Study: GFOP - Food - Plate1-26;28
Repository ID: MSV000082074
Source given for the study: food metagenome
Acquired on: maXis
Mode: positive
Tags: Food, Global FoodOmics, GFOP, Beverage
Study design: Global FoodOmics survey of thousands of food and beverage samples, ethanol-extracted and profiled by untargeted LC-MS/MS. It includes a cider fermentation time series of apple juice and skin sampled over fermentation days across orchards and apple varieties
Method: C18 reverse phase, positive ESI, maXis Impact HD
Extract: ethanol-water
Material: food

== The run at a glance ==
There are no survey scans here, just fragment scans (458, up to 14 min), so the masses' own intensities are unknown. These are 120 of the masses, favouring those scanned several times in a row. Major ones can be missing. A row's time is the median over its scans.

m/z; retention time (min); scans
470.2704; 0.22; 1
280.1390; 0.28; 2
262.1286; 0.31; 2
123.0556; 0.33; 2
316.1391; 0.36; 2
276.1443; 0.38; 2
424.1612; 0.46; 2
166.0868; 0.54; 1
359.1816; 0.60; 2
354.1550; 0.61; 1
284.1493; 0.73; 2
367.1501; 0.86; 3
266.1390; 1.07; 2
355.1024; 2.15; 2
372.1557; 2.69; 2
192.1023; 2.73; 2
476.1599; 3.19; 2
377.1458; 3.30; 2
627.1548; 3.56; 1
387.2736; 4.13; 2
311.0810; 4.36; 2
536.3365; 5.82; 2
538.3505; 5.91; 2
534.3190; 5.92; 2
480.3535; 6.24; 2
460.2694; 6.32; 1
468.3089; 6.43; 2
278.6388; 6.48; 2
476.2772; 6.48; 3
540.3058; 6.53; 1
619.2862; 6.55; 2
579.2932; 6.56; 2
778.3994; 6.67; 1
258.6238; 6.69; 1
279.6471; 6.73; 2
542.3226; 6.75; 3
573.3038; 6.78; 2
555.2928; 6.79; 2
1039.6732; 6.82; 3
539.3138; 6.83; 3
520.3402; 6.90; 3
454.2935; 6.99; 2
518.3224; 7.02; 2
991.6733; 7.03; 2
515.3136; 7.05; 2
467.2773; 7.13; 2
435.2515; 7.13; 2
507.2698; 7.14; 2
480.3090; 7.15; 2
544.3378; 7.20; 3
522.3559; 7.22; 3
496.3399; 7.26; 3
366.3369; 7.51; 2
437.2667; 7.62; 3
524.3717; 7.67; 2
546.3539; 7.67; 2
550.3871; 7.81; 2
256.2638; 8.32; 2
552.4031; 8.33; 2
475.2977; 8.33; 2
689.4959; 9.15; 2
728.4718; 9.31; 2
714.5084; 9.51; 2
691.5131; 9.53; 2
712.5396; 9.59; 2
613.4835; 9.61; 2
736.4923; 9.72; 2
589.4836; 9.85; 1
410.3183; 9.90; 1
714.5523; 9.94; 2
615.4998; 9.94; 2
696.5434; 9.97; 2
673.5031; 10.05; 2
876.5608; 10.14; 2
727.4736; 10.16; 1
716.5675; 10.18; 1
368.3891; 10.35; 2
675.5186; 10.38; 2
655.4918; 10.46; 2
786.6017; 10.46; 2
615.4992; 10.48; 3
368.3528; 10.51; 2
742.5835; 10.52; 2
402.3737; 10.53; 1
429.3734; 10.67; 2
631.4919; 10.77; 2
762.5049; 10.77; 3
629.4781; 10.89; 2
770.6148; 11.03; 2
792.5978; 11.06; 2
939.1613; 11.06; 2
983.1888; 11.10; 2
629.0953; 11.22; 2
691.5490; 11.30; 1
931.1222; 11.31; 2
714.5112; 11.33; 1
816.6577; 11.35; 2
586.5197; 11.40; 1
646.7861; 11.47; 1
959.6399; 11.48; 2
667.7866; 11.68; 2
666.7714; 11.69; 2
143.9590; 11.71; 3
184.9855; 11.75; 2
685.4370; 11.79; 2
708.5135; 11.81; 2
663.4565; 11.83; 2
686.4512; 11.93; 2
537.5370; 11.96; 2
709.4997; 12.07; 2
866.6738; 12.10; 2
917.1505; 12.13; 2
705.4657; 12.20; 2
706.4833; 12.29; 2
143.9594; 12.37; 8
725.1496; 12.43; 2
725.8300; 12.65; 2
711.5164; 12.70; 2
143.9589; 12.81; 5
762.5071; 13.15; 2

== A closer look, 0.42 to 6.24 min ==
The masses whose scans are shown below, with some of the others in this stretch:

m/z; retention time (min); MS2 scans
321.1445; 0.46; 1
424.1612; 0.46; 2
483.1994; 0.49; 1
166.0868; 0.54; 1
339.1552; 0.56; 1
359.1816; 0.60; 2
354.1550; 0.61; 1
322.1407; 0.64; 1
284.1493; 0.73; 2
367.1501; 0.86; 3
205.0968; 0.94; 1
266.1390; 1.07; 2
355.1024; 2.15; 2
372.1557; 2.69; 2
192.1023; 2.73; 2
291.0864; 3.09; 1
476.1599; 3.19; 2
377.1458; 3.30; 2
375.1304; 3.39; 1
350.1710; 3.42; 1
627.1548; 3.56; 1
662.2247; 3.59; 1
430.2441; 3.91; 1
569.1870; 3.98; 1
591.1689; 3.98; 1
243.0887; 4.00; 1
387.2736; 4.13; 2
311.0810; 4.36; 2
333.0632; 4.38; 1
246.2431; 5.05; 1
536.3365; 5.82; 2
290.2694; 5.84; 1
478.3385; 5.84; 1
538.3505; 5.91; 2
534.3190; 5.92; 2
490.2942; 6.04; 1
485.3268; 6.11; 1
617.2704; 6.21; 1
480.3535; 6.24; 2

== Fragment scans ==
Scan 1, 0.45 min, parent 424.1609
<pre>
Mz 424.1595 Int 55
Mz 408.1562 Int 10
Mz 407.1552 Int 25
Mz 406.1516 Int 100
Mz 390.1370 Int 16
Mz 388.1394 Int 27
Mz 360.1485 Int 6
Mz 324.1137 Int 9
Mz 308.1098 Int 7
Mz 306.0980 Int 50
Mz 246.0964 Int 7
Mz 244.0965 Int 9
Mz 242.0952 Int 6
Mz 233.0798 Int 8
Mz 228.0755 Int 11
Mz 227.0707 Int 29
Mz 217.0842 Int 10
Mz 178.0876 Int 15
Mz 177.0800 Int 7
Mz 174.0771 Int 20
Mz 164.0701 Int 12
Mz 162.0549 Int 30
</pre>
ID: Precursor loses H2O to 406.1516, 2 H2O to 388.1394.

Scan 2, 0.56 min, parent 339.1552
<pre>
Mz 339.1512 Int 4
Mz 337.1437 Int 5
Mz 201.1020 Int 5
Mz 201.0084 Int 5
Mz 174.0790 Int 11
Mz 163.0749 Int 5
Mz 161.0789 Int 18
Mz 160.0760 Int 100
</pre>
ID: Likely formula C16H22N2O6 ([M+H]+, ion C16H23N2O6+). Estimated probability 0.90.
Structure candidates for C16H22N2O6 [M+H]+, most likely first: OCC1OC(NCCc2c[nH]c3ccc(O)cc23)C(O)C(O)C1O (in silico) (8%); O=CC(NCCc1c[nH]c2ccc(O)cc12)C(O)C(O)C(O)CO (in silico) (6%); Desoxyfructo-serotonin, O=C(CNCCc1c[nH]c2ccc(O)cc12)C(O)C(O)C(O)CO (3%); none of these (83%)
Annotated peaks: 201.1020 C12H13N2O+ (loss of C4H10O5); 174.0790 C10H10N2O+•; 163.0749 C10H11O2+ (loss of C6H12N2O4); 160.0760 C10H10NO+ (loss of C6H13NO5)

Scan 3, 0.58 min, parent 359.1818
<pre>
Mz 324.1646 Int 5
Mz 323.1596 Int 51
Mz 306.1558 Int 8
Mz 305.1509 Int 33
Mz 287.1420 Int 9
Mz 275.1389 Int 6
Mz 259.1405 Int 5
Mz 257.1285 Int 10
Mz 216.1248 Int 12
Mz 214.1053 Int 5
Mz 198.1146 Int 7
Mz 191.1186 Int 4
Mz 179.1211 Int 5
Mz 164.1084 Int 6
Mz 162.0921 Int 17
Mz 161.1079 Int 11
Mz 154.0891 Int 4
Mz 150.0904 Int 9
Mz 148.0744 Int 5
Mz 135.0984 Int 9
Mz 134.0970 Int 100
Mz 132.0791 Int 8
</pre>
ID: Likely formula C16H26N2O7 ([M+H]+, ion C16H27N2O7+). Estimated probability 0.82.
Structure candidates for C16H26N2O7 [M+H]+, most likely first: O=Cc1ccc(CO)n1CCCCNCC(=O)C(O)C(O)C(O)CO (in silico) (15%); none of these (85%)
Annotated peaks: 305.1509 C16H21N2O4+ (loss of 3 H2O); 275.1389 C15H19N2O3+; 257.1285 C15H17N2O2+; 191.1186 C11H15N2O+ (loss of C5H12O6); 164.1084 C10H14NO+ (loss of C6H13NO6); 162.0921 C10H12NO+ (loss of C6H15NO6); 161.1079 C10H13N2+ (loss of C6H14O7); 134.0970 C9H12N+

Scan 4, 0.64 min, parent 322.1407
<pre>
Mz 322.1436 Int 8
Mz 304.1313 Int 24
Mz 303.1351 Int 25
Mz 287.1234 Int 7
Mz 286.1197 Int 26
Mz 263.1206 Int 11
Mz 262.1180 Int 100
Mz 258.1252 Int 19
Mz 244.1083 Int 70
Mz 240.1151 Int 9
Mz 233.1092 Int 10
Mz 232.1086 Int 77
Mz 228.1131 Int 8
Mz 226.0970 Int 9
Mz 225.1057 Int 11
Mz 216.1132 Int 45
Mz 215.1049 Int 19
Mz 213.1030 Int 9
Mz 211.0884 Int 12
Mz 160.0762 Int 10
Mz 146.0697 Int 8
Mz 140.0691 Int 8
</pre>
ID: Likely formula C15H19N3O5 ([M+H]+, ion C15H20N3O5+). Estimated probability 0.95.
Annotated peaks: 322.1436 precursor; 286.1197 C15H16N3O3+ (loss of 2 H2O); 258.1252 C14H16N3O2+ (loss of CH2O2 + H2O); 244.1083 C13H14N3O2+ (loss of C2H6O3); 232.1086 C12H14N3O2+ (loss of C3H6O3); 228.1131 C13H14N3O+ (loss of C2H6O4); 216.1132 C12H14N3O+ (loss of C3H6O4); 215.1049 C12H13N3O+•; 213.1030 C13H13N2O+ (loss of C2H7NO4); 160.0762 C10H10NO+ (loss of C5H10N2O4)

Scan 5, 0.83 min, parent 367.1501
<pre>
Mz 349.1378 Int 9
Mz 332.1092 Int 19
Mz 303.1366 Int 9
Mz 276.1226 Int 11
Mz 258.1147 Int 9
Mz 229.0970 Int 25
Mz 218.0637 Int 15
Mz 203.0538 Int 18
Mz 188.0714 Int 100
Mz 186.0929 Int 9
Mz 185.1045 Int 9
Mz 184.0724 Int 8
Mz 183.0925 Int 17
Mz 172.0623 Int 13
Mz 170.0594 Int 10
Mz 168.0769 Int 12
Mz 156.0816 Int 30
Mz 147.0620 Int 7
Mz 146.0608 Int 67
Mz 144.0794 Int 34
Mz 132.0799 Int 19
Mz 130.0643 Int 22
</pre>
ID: Tentatively 1-beta-D-Glucopyranosyl-L-tryptophan, NC(Cc1cn(C2OC(CO)C(O)C(O)C2O)c2ccccc12)C(=O)O or a related isomer (C17H22N2O7, [M+H]+). This scan alone may not settle the call. Estimated probability 0.65.
Annotated peaks: 229.0970 C13H13N2O2+ (loss of C4H10O5); 188.0714 C11H10NO2+ (loss of C6H13NO5); 183.0925 C12H11N2+ (loss of C5H12O7); 156.0816 C11H10N+; 146.0608 C9H8NO+

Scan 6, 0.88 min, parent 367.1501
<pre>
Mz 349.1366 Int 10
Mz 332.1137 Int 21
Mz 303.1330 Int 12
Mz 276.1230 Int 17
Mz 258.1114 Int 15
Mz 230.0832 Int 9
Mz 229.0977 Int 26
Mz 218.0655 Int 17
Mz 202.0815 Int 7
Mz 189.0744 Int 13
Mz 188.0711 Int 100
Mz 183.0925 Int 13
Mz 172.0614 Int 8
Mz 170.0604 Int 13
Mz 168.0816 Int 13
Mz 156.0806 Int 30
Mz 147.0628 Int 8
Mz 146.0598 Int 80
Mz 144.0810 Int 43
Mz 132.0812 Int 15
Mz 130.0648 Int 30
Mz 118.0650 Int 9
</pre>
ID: [M+H]+ of C17H22N2O7, probably 1-beta-D-Glucopyranosyl-L-tryptophan, NC(Cc1cn(C2OC(CO)C(O)C(O)C2O)c2ccccc12)C(=O)O. Estimated probability 0.71. Likely class: Nucleoside and nucleotide analogues.
Structure candidates for C17H22N2O7 [M+H]+, most likely first: 1-beta-D-Glucopyranosyl-L-tryptophan, NC(Cc1cn(C2OC(CO)C(O)C(O)C2O)c2ccccc12)C(=O)O (71%); Tryptophan 2-C-mannoside, NC(Cc1c(C2OC(CO)C(O)C(O)C2O)[nH]c2ccccc12)C(=O)O (9%); none of these (20%)
Annotated peaks: 332.1137 C17H18NO6+ (loss of H2O + NH3); 303.1330 C13H21NO7+•; 276.1230 C15H18NO4+ (loss of C2H5NO3); 258.1114 C12H18O6+•; 229.0977 C13H13N2O2+ (loss of C4H10O5); 218.0655 C8H12NO6+ (loss of C9H11NO); 188.0711 C11H10NO2+ (loss of C6H13NO5); 183.0925 C12H11N2+ (loss of C5H12O7); 172.0614 C7H10NO4+ (loss of C10H13NO3); 170.0604 C11H8NO+ (loss of C6H15NO6); 168.0816 C12H10N+ (loss of C5H13NO7); 156.0806 C11H10N+; 146.0598 C9H8NO+; 144.0810 C10H10N+; 132.0812 C9H10N+; 130.0648 C9H8N+ indolylmethyl (quinolinium); 118.0650 C8H8N+

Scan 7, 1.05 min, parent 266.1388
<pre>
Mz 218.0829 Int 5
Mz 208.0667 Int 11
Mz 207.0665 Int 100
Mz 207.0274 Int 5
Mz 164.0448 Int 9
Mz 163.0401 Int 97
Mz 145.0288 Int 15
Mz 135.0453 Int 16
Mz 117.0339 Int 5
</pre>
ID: [M]+ of C14H20NO4; best candidate, uncertain: Caffeoylcholine, C[N+](C)(C)CCOC(=O)C=Cc1ccc(O)c(O)c1. Estimated probability 0.69. Likely class: Cinnamic acids and derivatives.
Structure candidates for C14H20NO4 [M]+, most likely first: Caffeoylcholine, C[N+](C)(C)CCOC(=O)C=Cc1ccc(O)c(O)c1 (69%); none of these (31%)
Annotated peaks: 207.0665 C11H11O4+ (loss of C3H9N); 163.0401 C9H7O3+ (loss of C5H13NO); 145.0288 C9H5O2+; 135.0453 C8H7O2+ (loss of C6H13NO2); 117.0339 C8H5O+ (loss of C6H15NO3)

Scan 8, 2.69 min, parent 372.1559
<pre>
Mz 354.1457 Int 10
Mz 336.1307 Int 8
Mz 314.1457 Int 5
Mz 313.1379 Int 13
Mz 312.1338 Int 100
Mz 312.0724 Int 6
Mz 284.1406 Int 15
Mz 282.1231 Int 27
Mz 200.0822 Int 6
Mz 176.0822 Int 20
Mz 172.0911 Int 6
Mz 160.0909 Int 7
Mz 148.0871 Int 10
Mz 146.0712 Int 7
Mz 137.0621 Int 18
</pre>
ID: Likely formula C19H21N3O5 ([M+H]+, ion C19H22N3O5+).

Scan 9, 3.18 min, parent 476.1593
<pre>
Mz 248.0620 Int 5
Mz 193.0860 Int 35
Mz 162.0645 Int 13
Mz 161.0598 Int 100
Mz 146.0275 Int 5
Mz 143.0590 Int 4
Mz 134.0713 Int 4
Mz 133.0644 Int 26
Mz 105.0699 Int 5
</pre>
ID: Ion formula probably C20H30NO10S+. Estimated probability 0.69.
Annotated peaks: 248.0620 C5H14NO10+; 193.0860 C11H13O3+; 161.0598 C10H9O2+; 133.0644 C9H9O+; 105.0699 C8H9+

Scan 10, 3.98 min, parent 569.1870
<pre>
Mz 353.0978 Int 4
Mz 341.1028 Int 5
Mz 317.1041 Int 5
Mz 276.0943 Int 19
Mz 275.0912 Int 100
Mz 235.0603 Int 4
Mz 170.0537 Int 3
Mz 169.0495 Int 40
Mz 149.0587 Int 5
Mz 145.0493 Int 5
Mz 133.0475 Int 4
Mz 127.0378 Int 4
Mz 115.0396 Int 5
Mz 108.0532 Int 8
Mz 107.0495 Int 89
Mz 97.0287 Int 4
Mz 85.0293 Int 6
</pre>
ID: Likely formula C26H32O14 ([M+H]+, ion C26H33O14+). Estimated probability 1.00. Likely class: Flavonoids.
Annotated peaks: 341.1028 C19H17O6+; 275.0912 C15H15O5+; 169.0495 C8H9O4+; 145.0493 C6H9O4+; 115.0396 C5H7O3+; 107.0495 C7H7O+; 85.0293 C4H5O2+

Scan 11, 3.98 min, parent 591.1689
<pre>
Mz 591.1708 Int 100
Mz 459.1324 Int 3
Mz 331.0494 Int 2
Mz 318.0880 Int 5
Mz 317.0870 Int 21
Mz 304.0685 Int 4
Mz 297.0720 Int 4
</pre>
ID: Elutes with scan 10, and together they fit one molecule, C26H32O14, as [M+H]+ there and [M+Na]+ here. So this ion is probably C26H32NaO14+.
Annotated peaks: 591.1708 precursor; 317.0870 C13H17O9+

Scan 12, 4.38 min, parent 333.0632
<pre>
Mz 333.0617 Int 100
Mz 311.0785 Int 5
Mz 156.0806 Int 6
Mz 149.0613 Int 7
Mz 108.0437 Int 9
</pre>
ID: [M+Na]+ of C12H14N4O4S; best candidate, uncertain: Sulfadimethoxine, COc1cc(NS(=O)(=O)c2ccc(N)cc2)nc(OC)n1. Estimated probability 0.54. Likely class: Benzene and substituted derivatives. This ion alone may not settle the call.
Annotated peaks: 333.0617 precursor; 156.0806 C11H10N+ (loss of CH4N3NaO4S); 108.0437 C4H4N4+•

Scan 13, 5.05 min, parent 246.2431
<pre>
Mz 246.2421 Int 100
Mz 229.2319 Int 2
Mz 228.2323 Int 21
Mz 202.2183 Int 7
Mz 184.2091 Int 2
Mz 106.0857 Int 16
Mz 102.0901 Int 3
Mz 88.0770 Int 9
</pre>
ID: Ion formula C14H32NO2+; adduct and structure open. This scan alone may not settle the call. Estimated probability 0.98.
Annotated peaks: 246.2421 precursor; 228.2323 C14H30NO+ (loss of H2O)

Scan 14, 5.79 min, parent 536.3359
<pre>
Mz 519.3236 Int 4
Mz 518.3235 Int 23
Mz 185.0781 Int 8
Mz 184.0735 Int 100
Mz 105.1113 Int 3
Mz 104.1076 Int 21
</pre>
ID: Likely formula C26H50NO8P ([M+H]+, ion C26H51NO8P+). Estimated probability 0.80. Likely class: Glycerophospholipids.
Annotated peaks: 518.3235 C26H49NO7P+ (loss of H2O); 184.0735 C5H15NO4P+; 104.1076 C5H14NO+

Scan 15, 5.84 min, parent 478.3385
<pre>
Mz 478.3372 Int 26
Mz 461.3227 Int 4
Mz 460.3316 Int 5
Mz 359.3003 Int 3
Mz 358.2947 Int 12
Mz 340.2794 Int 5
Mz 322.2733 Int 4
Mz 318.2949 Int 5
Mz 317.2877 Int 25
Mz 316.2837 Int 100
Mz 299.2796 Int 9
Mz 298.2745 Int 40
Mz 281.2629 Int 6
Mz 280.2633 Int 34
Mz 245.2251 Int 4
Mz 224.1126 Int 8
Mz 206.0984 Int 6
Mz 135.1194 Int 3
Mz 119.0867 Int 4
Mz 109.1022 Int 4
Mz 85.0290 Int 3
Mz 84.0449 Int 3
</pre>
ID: Ion formula probably C24H48NO8+. This scan alone may not settle the call.

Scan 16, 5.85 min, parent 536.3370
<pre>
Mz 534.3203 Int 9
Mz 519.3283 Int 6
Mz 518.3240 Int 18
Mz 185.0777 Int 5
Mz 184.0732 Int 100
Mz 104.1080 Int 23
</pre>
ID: Likely formula C26H50NO8P ([M+H]+, ion C26H51NO8P+). Estimated probability 0.80. Likely class: Glycerophospholipids.
Annotated peaks: 518.3240 C26H49NO7P+ (loss of H2O); 184.0732 C5H15NO4P+; 104.1080 C5H14NO+

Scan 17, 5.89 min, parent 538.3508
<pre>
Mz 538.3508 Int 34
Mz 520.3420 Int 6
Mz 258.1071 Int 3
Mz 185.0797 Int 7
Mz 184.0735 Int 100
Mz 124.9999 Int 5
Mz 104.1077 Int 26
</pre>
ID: Probably LPC 18:1;O, C26H52NO8P, as [M+H]+. Estimated probability 0.89.
Annotated peaks: 538.3508 precursor; 520.3420 C26H51NO7P+ (loss of H2O); 184.0735 C5H15NO4P+; 124.9999 C2H6O4P+; 104.1077 C5H14NO+

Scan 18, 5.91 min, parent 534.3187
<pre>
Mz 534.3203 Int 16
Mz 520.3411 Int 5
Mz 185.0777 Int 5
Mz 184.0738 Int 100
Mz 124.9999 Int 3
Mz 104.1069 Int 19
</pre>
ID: A weak lead: PC 18:2, C26H48NO8P, [M+H]+. Estimated probability 0.58.
Annotated peaks: 534.3203 precursor; 184.0738 C5H15NO4P+; 104.1069 C5H14NO+

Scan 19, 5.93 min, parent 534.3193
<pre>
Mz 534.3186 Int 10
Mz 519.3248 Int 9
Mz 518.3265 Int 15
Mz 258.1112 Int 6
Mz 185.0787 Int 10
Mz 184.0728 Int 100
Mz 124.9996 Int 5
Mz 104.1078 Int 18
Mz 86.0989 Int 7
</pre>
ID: A weak lead: PC 18:2, C26H48NO8P, [M+H]+. Estimated probability 0.63.
Annotated peaks: 534.3186 precursor; 258.1112 C8H21NO6P+; 184.0728 C5H15NO4P+; 124.9996 C2H6O4P+; 104.1078 C5H14NO+

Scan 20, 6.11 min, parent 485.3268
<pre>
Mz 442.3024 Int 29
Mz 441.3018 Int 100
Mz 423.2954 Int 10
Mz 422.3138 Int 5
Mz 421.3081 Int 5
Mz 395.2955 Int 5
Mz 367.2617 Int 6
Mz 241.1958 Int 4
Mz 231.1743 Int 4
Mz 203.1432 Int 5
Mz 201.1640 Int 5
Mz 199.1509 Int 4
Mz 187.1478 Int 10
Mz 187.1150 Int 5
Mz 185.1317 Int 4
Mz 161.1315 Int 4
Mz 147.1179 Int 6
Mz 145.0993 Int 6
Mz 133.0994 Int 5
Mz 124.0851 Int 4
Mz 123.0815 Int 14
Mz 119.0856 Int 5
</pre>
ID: Likely formula C30H44O5 ([M+H]+, ion C30H45O5+). Estimated probability 0.70.
Structure candidates for C30H44O5 [M+H]+, most likely first: CC1(C(=O)O)CCC2(C)CCC3(C)C(=CC(=O)C4C5(C)CCC(=O)OC(C)(C)C5CCC43C)C2C1 (9%); CC1(C(=O)O)CCC2(C)CCC3(C)C(CC(=O)C4C5(C)C=C(O)C(=O)C(C)(C)C5CCC43C)C2C1 (5%); none of these (86%)
Annotated peaks: 441.3018 C28H41O4+ (loss of C2H4O); 395.2955 C27H39O2+ (loss of C3H6O3); 241.1958 C18H25+; 231.1743 C16H23O+; 203.1432 C14H19O+; 201.1640 C15H21+; 187.1478 C14H19+; 147.1179 C11H15+; 123.0815 C8H11O+; 119.0856 C9H11+

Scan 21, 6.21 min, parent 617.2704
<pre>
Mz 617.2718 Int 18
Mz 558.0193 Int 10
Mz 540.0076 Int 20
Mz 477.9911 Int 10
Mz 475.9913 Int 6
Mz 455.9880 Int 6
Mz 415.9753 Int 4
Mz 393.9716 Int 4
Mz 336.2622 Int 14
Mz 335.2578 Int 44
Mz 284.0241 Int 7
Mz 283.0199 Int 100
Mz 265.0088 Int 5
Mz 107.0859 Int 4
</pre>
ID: Likely formula C27H47O12P ([M+Na]+, ion C27H47NaO12P+). Estimated probability 0.97. Likely class: Glycerophospholipids.
Annotated peaks: 617.2718 precursor; 283.0199 C6H13NaO9P+; 265.0088 C6H11NaO8P+

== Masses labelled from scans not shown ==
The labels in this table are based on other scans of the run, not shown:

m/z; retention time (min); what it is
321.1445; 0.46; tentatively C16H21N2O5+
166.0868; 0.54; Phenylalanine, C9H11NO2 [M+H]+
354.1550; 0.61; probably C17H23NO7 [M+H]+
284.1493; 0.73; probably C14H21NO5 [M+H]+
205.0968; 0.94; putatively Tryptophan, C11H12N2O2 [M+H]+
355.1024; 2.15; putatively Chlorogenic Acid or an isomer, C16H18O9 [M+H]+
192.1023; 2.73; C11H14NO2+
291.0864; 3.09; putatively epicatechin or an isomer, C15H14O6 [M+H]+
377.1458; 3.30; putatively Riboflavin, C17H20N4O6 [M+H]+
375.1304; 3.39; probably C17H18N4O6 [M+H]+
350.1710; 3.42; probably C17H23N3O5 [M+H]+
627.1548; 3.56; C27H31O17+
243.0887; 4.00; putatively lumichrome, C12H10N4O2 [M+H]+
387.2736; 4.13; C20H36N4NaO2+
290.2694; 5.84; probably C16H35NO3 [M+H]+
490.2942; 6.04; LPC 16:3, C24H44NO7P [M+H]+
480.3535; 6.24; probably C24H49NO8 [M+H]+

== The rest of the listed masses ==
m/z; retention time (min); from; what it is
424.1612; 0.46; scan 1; unknown
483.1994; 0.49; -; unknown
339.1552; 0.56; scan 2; probably C16H22N2O6 [M+H]+
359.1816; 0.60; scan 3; probably C16H26N2O7 [M+H]+
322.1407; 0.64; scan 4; probably C15H19N3O5 [M+H]+
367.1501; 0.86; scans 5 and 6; likely 1-beta-D-Glucopyranosyl-L-tryptophan, C17H22N2O7 [M+H]+
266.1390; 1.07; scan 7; tentatively Caffeoylcholine, C14H20NO4 [M]+
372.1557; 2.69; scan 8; probably C19H21N3O5 [M+H]+
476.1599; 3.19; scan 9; tentatively C20H30NO10S+
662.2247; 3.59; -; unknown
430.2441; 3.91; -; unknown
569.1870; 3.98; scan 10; probably C26H32O14 [M+H]+
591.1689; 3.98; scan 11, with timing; probably [M+Na]+ of the molecule that gives 569.1870 (C26H32O14)
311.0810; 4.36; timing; probably [M+H]+ of the molecule that gives 333.0632 (tentatively Sulfadimethoxine), often an added standard
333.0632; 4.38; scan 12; tentatively Sulfadimethoxine, C12H14N4O4S [M+Na]+, often an added standard
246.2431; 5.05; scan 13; probably C14H32NO2+
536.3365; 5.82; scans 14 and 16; probably C26H50NO8P [M+H]+
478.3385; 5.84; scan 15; tentatively C24H48NO8+
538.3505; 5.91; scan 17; likely LPC 18:1;O, C26H52NO8P [M+H]+
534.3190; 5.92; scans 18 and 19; tentatively PC 18:2, C26H48NO8P [M+H]+
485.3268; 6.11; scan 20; probably C30H44O5 [M+H]+
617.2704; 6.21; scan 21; probably C27H47O12P [M+Na]+

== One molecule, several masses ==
- At 3.98 min, 2 masses probably come from one molecule, C26H32O14: 569.1870 [M+H]+ and 591.1689 [M+Na]+.
- At 4.38 min, 2 masses probably come from one molecule, tentatively Sulfadimethoxine (C12H14N4O4S), often an added standard: 333.0632 [M+Na]+ and 311.0810 [M+H]+.